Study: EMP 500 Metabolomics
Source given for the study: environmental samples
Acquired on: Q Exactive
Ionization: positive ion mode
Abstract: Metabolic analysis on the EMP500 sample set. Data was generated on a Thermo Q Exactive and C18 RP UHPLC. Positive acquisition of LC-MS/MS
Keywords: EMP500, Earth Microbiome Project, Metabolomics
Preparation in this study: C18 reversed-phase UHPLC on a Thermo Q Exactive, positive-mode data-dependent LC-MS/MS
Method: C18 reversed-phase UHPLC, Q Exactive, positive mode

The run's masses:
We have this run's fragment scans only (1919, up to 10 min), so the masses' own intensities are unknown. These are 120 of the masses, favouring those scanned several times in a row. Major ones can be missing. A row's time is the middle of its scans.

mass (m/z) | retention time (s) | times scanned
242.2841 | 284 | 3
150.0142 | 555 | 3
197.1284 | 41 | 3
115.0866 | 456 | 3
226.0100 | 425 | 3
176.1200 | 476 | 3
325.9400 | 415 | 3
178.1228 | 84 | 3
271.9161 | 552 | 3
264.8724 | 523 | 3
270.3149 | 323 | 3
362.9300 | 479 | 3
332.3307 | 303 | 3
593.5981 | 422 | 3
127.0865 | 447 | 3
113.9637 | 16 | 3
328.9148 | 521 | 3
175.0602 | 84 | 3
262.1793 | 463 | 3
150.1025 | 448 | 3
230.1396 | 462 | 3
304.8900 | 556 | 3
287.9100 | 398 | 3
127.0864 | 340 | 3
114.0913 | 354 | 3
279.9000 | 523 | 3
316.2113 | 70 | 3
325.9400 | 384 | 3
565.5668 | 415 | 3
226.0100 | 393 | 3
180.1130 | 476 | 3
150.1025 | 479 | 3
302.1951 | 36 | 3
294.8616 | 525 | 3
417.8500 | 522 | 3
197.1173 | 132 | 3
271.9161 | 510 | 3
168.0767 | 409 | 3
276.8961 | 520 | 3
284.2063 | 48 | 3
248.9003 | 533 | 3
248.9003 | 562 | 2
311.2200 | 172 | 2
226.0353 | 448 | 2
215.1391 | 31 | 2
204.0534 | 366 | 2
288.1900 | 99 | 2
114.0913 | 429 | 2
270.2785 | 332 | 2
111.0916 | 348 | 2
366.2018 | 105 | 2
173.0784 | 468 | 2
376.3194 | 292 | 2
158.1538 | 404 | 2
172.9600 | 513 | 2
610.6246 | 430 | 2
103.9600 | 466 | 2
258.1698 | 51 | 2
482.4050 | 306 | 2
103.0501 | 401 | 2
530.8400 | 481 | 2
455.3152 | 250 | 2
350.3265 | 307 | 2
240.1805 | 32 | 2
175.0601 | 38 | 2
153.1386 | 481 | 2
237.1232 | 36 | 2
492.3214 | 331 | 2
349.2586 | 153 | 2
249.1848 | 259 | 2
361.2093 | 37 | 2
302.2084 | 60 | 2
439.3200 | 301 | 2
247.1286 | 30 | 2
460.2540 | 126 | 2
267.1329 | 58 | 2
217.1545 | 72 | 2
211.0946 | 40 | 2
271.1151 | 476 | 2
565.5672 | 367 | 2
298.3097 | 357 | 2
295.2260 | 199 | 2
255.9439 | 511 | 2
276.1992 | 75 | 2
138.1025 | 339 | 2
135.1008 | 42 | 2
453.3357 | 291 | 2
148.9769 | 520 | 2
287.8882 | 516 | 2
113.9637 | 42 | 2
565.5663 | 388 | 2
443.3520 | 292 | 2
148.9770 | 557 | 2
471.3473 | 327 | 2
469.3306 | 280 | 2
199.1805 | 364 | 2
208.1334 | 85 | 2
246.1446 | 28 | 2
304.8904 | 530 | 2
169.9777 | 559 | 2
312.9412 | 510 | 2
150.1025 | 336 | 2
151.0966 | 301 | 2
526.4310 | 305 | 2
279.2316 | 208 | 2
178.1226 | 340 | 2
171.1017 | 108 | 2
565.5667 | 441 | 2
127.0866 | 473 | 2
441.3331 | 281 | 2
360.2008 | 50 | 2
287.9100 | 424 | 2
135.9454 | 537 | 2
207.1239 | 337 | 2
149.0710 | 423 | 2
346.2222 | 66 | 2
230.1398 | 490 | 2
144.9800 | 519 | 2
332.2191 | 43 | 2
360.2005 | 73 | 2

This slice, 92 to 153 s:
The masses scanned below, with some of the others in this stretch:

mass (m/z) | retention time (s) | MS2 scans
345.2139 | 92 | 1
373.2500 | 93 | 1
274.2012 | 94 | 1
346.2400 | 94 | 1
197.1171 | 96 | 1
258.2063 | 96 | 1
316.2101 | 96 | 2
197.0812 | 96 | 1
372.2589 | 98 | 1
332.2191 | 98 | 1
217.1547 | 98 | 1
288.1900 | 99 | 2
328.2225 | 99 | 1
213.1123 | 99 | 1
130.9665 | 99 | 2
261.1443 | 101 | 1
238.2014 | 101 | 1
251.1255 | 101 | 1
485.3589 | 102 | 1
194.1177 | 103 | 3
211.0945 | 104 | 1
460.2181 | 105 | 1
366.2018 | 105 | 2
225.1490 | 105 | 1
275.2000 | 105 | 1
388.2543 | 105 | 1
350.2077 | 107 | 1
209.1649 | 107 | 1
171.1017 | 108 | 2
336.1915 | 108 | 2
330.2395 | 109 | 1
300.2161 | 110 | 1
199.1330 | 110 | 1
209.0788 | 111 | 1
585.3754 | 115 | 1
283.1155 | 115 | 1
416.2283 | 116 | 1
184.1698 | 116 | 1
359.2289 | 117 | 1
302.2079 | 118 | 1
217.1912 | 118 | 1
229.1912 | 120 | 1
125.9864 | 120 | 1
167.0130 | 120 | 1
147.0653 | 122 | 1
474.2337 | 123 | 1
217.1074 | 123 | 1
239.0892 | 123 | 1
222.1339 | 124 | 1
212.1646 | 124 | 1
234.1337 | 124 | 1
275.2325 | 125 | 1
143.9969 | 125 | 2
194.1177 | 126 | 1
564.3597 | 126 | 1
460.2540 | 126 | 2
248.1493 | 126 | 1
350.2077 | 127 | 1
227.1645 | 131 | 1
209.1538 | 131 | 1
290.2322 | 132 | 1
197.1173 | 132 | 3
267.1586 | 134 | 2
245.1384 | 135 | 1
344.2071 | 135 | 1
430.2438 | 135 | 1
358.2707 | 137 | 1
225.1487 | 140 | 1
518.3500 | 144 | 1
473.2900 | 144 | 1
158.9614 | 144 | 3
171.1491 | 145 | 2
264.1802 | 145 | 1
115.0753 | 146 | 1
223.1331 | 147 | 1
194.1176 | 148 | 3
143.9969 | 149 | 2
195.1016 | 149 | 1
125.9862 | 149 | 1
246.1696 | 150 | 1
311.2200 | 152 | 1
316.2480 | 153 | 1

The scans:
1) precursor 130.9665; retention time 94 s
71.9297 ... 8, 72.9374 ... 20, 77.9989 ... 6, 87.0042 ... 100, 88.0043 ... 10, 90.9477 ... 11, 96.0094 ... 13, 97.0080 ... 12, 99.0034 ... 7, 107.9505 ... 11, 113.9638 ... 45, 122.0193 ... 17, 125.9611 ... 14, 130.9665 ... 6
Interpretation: Likely iron adduct ion: FeC2H5NO2+. Confidence 0.97.

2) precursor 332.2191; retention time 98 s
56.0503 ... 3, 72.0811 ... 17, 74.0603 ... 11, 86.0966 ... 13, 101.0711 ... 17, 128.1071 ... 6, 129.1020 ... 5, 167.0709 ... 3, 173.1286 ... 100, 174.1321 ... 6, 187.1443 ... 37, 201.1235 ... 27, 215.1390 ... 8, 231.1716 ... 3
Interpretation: Likely formula C15H29N3O5 ([M+H]+, ion C15H30N3O5+). Confidence 0.98.
Chance of each structure for C15H29N3O5 [M+H]+:
  Thr-Val-Leu, CC(C)CC(NC(=O)C(NC(=O)C(N)C(C)O)C(C)C)C(=O)O 20%
  Thr-Val-Ile, CCC(C)C(NC(=O)C(NC(=O)C(N)C(C)O)C(C)C)C(=O)O 14%
  not listed 66%
Peaks:
  72.0811 C4H10N+
  74.0603 C3H8NO+
  86.0966 C5H12N+
  101.0711 C4H9N2O+
  128.1071 C7H14NO+
  129.1020 C6H13N2O+
  173.1286 C8H17N2O2+
  187.1443 C9H19N2O2+
  201.1235 C9H17N2O3+
  215.1390 C10H19N2O3+

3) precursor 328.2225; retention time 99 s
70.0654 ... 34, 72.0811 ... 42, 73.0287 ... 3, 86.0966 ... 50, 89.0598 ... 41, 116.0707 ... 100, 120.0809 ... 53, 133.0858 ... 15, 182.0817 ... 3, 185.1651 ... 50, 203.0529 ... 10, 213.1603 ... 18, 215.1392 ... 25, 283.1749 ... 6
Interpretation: Likely formula C16H29N3O4 ([M+H]+, ion C16H30N3O4+). Confidence 0.94. Likely class: Carboxylic acids and derivatives.
Chance of each structure for C16H29N3O4 [M+H]+:
  Ile-Val-Pro, CCC(C)C(N)C(=O)NC(C(=O)N1CCCC1C(=O)O)C(C)C 10%
  Val-Ile-Pro, CCC(C)C(NC(=O)C(N)C(C)C)C(=O)N1CCCC1C(=O)O 8%
  Leu-Val-Pro, CC(C)CC(N)C(=O)NC(C(=O)N1CCCC1C(=O)O)C(C)C 6%
  Val-Leu-Pro, CC(C)CC(NC(=O)C(N)C(C)C)C(=O)N1CCCC1C(=O)O 4%
  not listed 72%
Peaks:
  70.0654 C4H8N+
  72.0811 C4H10N+
  86.0966 C5H12N+
  116.0707 C5H10NO2+
  120.0809 C8H10N+
  185.1651 C10H21N2O+
  213.1603 C11H21N2O2+
  215.1392 C10H19N2O3+

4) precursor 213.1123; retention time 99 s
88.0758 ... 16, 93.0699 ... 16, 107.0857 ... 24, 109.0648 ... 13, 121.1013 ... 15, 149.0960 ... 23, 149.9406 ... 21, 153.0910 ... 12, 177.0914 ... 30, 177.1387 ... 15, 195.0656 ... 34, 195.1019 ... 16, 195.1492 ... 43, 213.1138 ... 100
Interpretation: Mass differences fit H2O to 195.1019, 2 H2O to 177.0914, C2H4O2 to 153.0910, CH2O2 + H2O to 149.0960. Low-mass fragments fit 121.1013 C9H13+, 107.0857 C8H11+, 93.0699 C7H9+, 88.0758 C4H10NO+. No confident formula. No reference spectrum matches.

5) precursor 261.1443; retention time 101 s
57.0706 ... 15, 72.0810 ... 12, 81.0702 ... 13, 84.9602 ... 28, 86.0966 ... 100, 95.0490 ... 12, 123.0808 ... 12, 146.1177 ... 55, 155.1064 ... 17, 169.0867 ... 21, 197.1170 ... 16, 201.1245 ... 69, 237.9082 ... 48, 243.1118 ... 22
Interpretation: Likely formula C11H20N2O5 ([M+H]+, ion C11H21N2O5+). Confidence 0.87. Likely class: Carboxylic acids and derivatives. This scan alone may not settle the call.
Peaks:
  57.0706 C4H9+
  72.0810 C4H10N+
  81.0702 C6H9+
  86.0966 C5H12N+
  95.0490 C6H7O+
  123.0808 C8H11O+
  146.1177 C7H16NO2+
  155.1064 C9H15O2+
  169.0867 C9H13O3+
  201.1245 C9H17N2O3+
  243.1118 C11H17NO5+•

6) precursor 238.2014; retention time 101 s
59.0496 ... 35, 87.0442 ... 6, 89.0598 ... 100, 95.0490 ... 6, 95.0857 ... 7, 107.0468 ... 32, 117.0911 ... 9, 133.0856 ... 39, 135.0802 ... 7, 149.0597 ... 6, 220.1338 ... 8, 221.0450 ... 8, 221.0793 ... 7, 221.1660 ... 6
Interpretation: Tentative composition C11H28NO4+. This scan alone may not settle the call. Confidence 0.77.
Peaks:
  59.0496 C3H7O+
  87.0442 C4H7O2+
  89.0598 C4H9O2+
  95.0490 C6H7O+
  95.0857 C7H11+
  117.0911 C6H13O2+

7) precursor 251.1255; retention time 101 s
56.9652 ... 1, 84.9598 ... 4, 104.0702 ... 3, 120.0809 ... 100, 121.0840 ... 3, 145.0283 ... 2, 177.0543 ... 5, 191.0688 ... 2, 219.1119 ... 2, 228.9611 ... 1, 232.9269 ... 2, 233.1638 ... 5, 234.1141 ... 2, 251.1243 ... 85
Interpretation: Low-mass fragments fit 120.0809 C8H10N+. No confident formula. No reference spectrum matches.

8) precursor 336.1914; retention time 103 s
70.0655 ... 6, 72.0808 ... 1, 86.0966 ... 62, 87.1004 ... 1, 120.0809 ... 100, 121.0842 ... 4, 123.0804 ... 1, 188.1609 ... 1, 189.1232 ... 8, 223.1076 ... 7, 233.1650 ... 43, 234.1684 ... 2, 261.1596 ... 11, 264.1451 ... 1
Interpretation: Tentatively Leu-Phe-Gly, CC(C)CC(N)C(=O)NC(Cc1ccccc1)C(=O)NCC(=O)O or a related isomer (C17H25N3O4, [M+H]+). Confidence 0.52. Likely class: Polypeptides.
Chance of each structure for C17H25N3O4 [M+H]+:
  Leu-Phe-Gly, CC(C)CC(N)C(=O)NC(Cc1ccccc1)C(=O)NCC(=O)O 38%
  Ile-Phe-Gly, CCC(C)C(N)C(=O)NC(Cc1ccccc1)C(=O)NCC(=O)O 7%
  not listed 55%
Peaks:
  70.0655 C4H8N+
  86.0966 C5H12N+
  120.0809 C8H10N+
  189.1232 C8H17N2O3+
  223.1076 C11H15N2O3+
  233.1650 C14H21N2O+
  261.1596 C15H21N2O2+

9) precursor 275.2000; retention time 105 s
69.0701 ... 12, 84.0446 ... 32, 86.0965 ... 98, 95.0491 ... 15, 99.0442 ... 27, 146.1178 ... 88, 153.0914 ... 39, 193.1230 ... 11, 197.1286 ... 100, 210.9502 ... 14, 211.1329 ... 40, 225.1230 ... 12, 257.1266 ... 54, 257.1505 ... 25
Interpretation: Low-mass fragments fit 86.0965 C5H12N+, 69.0701 C5H9+. No confident formula. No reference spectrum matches.

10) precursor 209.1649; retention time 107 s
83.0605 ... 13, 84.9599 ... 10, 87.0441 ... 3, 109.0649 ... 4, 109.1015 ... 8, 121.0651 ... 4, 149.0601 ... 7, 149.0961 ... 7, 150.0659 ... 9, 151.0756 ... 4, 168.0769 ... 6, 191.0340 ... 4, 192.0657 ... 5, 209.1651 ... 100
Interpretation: Tentative composition C12H21N2O+.

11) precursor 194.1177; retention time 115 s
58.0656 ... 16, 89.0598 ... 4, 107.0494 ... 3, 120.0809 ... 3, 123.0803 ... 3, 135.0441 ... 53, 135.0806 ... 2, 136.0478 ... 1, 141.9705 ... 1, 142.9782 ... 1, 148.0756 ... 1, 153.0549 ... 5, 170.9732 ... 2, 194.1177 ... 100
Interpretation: Likely formula C11H16NO2 ([M]+, ion C11H16NO2+). Confidence 0.84.
Chance of each structure for C11H16NO2 [M]+:
  (4-carboxyphenyl)methyl-trimethylazanium, C[N+](C)(C)Cc1ccc(C(=O)O)cc1 57%
  (3-carboxyphenyl)methyl-trimethylazanium, C[N+](C)(C)Cc1cccc(C(=O)O)c1 6%
  not listed 37%
Peaks:
  58.0656 C3H8N+
  107.0494 C7H7O+
  120.0809 C8H10N+
  123.0803 C8H11O+
  135.0441 C8H7O2+
  194.1177 precursor

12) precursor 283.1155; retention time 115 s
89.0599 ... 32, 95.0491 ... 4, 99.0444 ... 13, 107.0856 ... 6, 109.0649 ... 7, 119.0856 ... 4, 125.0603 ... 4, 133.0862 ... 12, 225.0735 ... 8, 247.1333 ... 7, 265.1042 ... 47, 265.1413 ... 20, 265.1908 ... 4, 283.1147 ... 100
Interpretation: Likely formula C12H20O6 ([M+Na]+, ion C12H20NaO6+). Confidence 0.96.
Peaks:
  89.0599 C4H9O2+
  95.0491 C6H7O+
  99.0444 C5H7O2+
  107.0856 C8H11+
  109.0649 C7H9O+
  119.0856 C9H11+
  125.0603 C7H9O2+
  133.0862 C6H13O3+
  225.0735 C9H14NaO5+
  265.1042 C12H18NaO5+
  283.1147 precursor

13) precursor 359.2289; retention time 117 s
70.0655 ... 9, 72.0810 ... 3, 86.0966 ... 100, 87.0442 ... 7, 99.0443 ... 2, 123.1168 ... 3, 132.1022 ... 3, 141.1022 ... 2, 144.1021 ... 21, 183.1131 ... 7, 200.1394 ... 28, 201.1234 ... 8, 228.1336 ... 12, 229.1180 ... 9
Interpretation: Likely formula C16H30N4O5 ([M+H]+, ion C16H31N4O5+). Confidence 0.98.
Peaks:
  70.0655 C4H8N+
  86.0966 C5H12N+
  87.0442 C4H7O2+
  144.1021 C7H14NO2+
  183.1131 C9H15N2O2+
  200.1394 C9H18N3O2+
  201.1234 C9H17N2O3+
  228.1336 C10H18N3O3+
  229.1180 C10H17N2O4+

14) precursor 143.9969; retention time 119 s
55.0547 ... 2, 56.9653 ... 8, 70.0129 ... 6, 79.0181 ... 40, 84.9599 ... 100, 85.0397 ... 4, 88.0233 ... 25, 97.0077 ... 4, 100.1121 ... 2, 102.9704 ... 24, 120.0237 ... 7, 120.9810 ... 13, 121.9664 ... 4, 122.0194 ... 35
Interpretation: Likely inorganic or metal-containing ion. This scan alone may not settle the call. Confidence 0.78.

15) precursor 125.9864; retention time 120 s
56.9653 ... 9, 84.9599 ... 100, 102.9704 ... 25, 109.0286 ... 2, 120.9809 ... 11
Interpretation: Likely calcium adduct ion: CaC3H4NO2+. Confidence 0.65.

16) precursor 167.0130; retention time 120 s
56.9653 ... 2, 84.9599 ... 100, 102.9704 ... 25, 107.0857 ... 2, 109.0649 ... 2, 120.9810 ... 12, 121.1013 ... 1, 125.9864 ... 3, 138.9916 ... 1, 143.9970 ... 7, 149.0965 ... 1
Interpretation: Likely inorganic or metal-containing ion. Confidence 0.80.

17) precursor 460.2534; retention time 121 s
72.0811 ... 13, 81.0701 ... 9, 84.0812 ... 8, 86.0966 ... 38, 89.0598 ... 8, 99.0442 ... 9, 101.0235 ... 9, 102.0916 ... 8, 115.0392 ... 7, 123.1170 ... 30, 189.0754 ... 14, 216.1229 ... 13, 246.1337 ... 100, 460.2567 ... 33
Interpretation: Tentative composition C22H38NO9+. This scan alone may not settle the call. Confidence 0.84.
Peaks:
  72.0811 C4H10N+
  81.0701 C6H9+
  84.0812 C5H10N+
  86.0966 C5H12N+
  89.0598 C4H9O2+
  99.0442 C5H7O2+
  101.0235 C4H5O3+
  102.0916 C5H12NO+
  115.0392 C5H7O3+
  123.1170 C9H15+
  189.0754 C8H13O5+
  216.1229 C10H18NO4+
  246.1337 C11H20NO5+
  460.2567 precursor

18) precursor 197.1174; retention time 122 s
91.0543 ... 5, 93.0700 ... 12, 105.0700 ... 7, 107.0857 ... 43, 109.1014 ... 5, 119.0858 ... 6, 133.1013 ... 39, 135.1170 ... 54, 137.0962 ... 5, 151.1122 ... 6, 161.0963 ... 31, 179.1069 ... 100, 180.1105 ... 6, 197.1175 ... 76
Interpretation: C11H16O3, seen as [M+H]+. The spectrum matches Loliolide, CC1(C)CC(O)CC2(C)OC(=O)C=C12 (MSI level 2). A positional isomer or stereoisomer could give the same spectrum. Belongs to Organoheterocyclic compounds > Benzofurans.
Peaks:
  91.0543 C7H7+
  93.0700 C7H9+
  105.0700 C8H9+
  107.0857 C8H11+
  109.1014 C8H13+
  119.0858 C9H11+
  133.1013 C10H13+
  135.1170 C10H15+
  137.0962 C9H13O+
  151.1122 C10H15O+
  161.0963 C11H13O+
  179.1069 C11H15O2+
  197.1175 precursor

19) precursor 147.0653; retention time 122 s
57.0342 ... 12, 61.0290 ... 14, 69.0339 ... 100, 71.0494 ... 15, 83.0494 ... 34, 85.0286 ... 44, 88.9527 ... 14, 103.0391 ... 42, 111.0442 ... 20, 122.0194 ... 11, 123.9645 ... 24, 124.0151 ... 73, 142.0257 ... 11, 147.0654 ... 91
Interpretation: The ion is C6H11O4+. Confidence 1.00.
Chance of each structure:
  Isosorbide, OC1COC2C(O)COC12 as [M+H]+ 21%
  1,5-anhydro-glucitol, OCC1OCC(O)C(O)C1O as [M+H-H2O]+ 8%
  Arabino-2-deoxyhexose, OCC1OC(O)CC(O)C1O as [M+H-H2O]+ 7%
  2-[(1R)-1,2-dihydroxyethyl]oxolane-3,4-diol, OCC(O)C1OCC(O)C1O as [M+H-H2O]+ 5%
  5-[(1R)-1,2-dihydroxyethyl]oxolane-2,4-diol, OCC(O)C1OC(O)CC1O as [M+H-H2O]+ 3%
  not listed 56%
Peaks:
  57.0342 C3H5O+
  61.0290 C2H5O2+
  69.0339 C4H5O+
  71.0494 C4H7O+
  83.0494 C5H7O+
  85.0286 C4H5O2+
  103.0391 C4H7O3+
  111.0442 C6H7O2+
  147.0654 precursor

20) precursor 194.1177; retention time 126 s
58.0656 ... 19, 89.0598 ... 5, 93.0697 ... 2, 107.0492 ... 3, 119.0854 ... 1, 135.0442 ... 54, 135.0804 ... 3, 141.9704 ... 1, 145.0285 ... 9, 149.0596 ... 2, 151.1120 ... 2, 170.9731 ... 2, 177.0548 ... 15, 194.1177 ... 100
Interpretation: Tentative composition C11H16NO2+. Confidence 0.79.
Chance of each structure for C11H16NO2 [M]+:
  (4-carboxyphenyl)methyl-trimethylazanium, C[N+](C)(C)Cc1ccc(C(=O)O)cc1 16%
  not listed 84%
Peaks:
  58.0656 C3H8N+
  107.0492 C7H7O+
  135.0442 C8H7O2+
  135.0804 C9H11O+
  194.1177 precursor

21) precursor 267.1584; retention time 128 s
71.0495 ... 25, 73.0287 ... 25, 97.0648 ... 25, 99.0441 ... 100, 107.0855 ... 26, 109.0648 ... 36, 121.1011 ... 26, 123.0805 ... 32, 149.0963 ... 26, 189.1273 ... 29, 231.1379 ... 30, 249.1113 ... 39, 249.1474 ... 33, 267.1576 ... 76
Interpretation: The ion is C15H23O4+. Confidence 1.00.
Peaks:
  71.0495 C4H7O+
  73.0287 C3H5O2+
  97.0648 C6H9O+
  99.0441 C5H7O2+
  107.0855 C8H11+
  109.0648 C7H9O+
  121.1011 C9H13+
  123.0805 C8H11O+
  149.0963 C10H13O+
  189.1273 C13H17O+
  231.1379 C15H19O2+
  249.1474 C15H21O3+
  267.1576 precursor

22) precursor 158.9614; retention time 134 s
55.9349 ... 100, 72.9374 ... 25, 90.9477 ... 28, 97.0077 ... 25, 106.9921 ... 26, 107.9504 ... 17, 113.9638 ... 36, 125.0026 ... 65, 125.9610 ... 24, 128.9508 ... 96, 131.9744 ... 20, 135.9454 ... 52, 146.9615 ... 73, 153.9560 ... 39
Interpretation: Likely salt cluster ion. Confidence 0.80.

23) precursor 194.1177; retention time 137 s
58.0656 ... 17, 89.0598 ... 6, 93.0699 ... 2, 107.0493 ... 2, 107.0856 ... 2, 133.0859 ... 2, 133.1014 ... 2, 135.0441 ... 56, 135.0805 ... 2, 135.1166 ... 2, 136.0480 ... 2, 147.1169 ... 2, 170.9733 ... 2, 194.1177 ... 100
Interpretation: Likely formula C11H16NO2 ([M]+, ion C11H16NO2+). Confidence 0.85.
Chance of each structure for C11H16NO2 [M]+:
  (4-carboxyphenyl)methyl-trimethylazanium, C[N+](C)(C)Cc1ccc(C(=O)O)cc1 57%
  (3-carboxyphenyl)methyl-trimethylazanium, C[N+](C)(C)Cc1cccc(C(=O)O)c1 6%
  not listed 37%
Peaks:
  58.0656 C3H8N+
  107.0493 C7H7O+
  135.0441 C8H7O2+
  194.1177 precursor

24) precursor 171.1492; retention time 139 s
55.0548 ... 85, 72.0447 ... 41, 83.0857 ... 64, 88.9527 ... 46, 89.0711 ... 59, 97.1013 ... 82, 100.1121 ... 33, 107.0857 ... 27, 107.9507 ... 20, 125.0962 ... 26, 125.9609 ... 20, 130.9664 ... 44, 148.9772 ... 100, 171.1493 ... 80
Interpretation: Likely formula C9H18N2O ([M+H]+, ion C9H19N2O+). This scan alone may not settle the call. Confidence 0.82.
Chance of each structure for C9H18N2O [M+H]+:
  3-Cyclohexyl-1,1-dimethylurea, CN(C)C(=O)NC1CCCCC1 19%
  not listed 81%
Peaks:
  55.0548 C4H7+
  72.0447 C3H6NO+
  83.0857 C6H11+
  89.0711 C3H9N2O+
  97.1013 C7H13+
  100.1121 C6H14N+
  107.0857 C8H11+
  125.0962 C8H13O+
  171.1493 precursor

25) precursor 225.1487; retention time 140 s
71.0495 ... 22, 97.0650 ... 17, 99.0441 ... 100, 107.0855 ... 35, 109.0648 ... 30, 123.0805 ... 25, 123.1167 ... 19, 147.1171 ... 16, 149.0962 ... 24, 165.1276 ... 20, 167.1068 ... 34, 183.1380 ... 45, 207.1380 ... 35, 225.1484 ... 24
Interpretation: The ion is C13H21O3+. Confidence 1.00.
Peaks:
  71.0495 C4H7O+
  97.0650 C6H9O+
  99.0441 C5H7O2+
  107.0855 C8H11+
  109.0648 C7H9O+
  123.0805 C8H11O+
  123.1167 C9H15+
  147.1171 C11H15+
  149.0962 C10H13O+
  165.1276 C11H17O+
  167.1068 C10H15O2+
  183.1380 C11H19O2+
  207.1380 C13H19O2+
  225.1484 precursor

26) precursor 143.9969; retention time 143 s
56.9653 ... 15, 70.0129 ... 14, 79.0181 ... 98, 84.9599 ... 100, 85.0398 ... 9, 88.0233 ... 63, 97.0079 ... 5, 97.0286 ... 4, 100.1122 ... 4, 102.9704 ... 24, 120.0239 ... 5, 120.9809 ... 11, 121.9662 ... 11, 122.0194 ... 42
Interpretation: Low-mass fragments fit 79.0181 C5H3O+. No confident formula. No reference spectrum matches.

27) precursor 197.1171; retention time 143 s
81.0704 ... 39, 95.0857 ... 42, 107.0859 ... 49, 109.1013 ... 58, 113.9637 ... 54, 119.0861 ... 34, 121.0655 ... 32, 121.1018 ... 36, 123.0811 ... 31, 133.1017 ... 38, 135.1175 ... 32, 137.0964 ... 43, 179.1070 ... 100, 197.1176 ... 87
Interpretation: Likely formula C11H16O3 ([M+H]+, ion C11H17O3+). Confidence 0.85.
Chance of each structure for C11H16O3 [M+H]+:
  Loliolide, CC1(C)CC(O)CC2(C)OC(=O)C=C12 17%
  not listed 83%
Peaks:
  81.0704 C6H9+
  95.0857 C7H11+
  107.0859 C8H11+
  109.1013 C8H13+
  119.0861 C9H11+
  121.0655 C8H9O+
  121.1018 C9H13+
  123.0811 C8H11O+
  133.1017 C10H13+
  135.1175 C10H15+
  137.0964 C9H13O+
  179.1070 C11H15O2+
  197.1176 precursor

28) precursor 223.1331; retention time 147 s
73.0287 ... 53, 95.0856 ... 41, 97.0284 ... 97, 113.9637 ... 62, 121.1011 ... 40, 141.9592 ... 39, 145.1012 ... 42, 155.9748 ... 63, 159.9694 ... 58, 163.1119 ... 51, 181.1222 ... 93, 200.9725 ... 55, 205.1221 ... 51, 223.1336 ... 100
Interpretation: Likely formula C13H18O3 ([M+H]+, ion C13H19O3+). Confidence 0.77.
Peaks:
  73.0287 C3H5O2+
  95.0856 C7H11+
  97.0284 C5H5O2+
  121.1011 C9H13+
  145.1012 C11H13+
  163.1119 C11H15O+
  181.1222 C11H17O2+
  205.1221 C13H17O2+
  223.1336 precursor

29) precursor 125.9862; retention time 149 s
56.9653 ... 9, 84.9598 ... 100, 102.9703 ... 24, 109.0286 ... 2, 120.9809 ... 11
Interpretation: Likely calcium adduct ion: CaC3H4NO2+. Confidence 0.65.

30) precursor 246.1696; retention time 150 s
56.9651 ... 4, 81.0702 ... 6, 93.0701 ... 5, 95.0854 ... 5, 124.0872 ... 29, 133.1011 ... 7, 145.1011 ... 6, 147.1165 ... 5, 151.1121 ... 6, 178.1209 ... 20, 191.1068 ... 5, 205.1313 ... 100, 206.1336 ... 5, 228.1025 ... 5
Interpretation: The ion is C12H24NO4+. Confidence 0.94.
Peaks:
  81.0702 C6H9+
  93.0701 C7H9+
  95.0854 C7H11+
  133.1011 C10H13+
  145.1011 C11H13+
  147.1165 C11H15+
  151.1121 C10H15O+

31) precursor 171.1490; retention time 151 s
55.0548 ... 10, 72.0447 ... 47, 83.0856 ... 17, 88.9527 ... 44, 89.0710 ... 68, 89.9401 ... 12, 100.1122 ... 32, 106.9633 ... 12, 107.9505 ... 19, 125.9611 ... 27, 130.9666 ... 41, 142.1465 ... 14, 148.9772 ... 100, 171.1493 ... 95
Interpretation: Likely formula C9H18N2O ([M+H]+, ion C9H19N2O+).

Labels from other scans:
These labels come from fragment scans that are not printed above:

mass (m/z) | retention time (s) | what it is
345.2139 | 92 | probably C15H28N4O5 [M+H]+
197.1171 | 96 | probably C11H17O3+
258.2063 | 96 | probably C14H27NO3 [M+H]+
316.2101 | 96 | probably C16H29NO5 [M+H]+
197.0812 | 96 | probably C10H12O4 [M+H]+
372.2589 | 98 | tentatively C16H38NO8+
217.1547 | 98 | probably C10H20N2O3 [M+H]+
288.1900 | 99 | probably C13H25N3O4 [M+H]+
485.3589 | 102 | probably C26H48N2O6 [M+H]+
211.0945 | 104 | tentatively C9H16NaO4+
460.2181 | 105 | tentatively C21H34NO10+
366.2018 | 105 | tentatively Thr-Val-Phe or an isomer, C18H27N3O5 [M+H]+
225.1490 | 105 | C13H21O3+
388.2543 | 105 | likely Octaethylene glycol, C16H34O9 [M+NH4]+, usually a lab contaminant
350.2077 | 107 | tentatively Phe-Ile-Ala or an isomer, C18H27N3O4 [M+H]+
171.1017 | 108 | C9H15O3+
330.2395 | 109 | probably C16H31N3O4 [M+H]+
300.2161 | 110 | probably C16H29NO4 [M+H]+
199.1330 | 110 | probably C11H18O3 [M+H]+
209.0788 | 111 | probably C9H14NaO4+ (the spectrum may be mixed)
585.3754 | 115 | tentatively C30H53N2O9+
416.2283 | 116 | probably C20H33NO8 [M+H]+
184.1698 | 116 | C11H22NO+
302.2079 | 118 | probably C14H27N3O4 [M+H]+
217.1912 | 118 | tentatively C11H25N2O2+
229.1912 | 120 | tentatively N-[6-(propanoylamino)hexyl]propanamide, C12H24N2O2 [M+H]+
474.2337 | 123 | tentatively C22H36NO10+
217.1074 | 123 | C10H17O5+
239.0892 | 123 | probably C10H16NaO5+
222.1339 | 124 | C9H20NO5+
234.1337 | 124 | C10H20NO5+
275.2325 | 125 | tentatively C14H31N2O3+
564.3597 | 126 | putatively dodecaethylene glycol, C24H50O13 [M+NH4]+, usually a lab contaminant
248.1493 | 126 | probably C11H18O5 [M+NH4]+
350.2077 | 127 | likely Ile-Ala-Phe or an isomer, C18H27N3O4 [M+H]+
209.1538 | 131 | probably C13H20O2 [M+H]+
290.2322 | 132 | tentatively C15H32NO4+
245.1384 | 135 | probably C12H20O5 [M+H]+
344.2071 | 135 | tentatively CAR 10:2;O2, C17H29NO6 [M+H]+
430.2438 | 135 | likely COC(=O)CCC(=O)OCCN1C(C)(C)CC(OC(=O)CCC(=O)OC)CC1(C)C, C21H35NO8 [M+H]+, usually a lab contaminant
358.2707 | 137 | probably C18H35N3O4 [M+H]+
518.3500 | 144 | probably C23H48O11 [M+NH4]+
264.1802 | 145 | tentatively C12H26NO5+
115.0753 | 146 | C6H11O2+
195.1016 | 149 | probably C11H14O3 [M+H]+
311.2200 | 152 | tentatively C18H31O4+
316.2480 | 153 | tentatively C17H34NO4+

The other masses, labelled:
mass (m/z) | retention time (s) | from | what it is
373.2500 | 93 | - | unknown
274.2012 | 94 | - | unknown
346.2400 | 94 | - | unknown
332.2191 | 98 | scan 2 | probably C15H29N3O5 [M+H]+
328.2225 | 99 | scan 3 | probably C16H29N3O4 [M+H]+
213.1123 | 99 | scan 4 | unknown
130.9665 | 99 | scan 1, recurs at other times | probably an iron adduct ion (perhaps background, or a peak's tail)
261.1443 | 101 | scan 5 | probably C11H20N2O5 [M+H]+
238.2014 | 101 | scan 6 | tentatively C11H28NO4+
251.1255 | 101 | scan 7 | unknown
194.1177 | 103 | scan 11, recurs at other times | probably C11H16NO2 [M]+ (perhaps background, or a peak's tail)
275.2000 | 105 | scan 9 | unknown
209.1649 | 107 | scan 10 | tentatively C12H21N2O+
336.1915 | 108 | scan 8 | tentatively Leu-Phe-Gly or an isomer, C17H25N3O4 [M+H]+
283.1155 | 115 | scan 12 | probably C12H20O6 [M+Na]+
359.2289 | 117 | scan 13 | probably C16H30N4O5 [M+H]+
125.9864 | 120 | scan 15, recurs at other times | probably a calcium adduct ion (perhaps background, or a peak's tail)
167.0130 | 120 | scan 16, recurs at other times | probably an inorganic or metal-containing ion (perhaps background, or a peak's tail)
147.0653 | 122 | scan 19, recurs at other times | C6H11O4+ (perhaps background, or a peak's tail)
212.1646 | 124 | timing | probably [M+H-NH3]+ of the molecule that gives 229.1912 (tentatively N-[6-(propanoylamino)hexyl]propanamide)
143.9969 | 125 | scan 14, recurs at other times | probably an inorganic or metal-containing ion (perhaps background, or a peak's tail)
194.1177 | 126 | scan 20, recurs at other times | tentatively C11H16NO2+ (perhaps background, or a peak's tail)
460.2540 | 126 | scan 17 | tentatively C22H38NO9+
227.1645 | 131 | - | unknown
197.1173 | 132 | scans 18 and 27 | putatively Loliolide, C11H16O3 [M+H]+
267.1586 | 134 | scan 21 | C15H23O4+
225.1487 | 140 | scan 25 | C13H21O3+
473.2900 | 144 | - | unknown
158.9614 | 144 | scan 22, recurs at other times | probably a salt cluster ion (perhaps background, or a peak's tail)
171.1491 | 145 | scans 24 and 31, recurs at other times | probably C9H18N2O [M+H]+ (perhaps background, or a peak's tail)
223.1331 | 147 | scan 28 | probably C13H18O3 [M+H]+
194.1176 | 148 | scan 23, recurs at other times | probably C11H16NO2 [M]+ (perhaps background, or a peak's tail)
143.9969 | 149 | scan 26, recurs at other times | unknown (perhaps background, or a peak's tail)
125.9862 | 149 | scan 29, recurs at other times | probably a calcium adduct ion (perhaps background, or a peak's tail)
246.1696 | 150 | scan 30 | C12H24NO4+

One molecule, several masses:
- At 120 s, 2 masses probably come from one molecule, tentatively N-[6-(propanoylamino)hexyl]propanamide (C12H24N2O2): 229.1912 [M+H]+ and 212.1646 [M+H-NH3]+.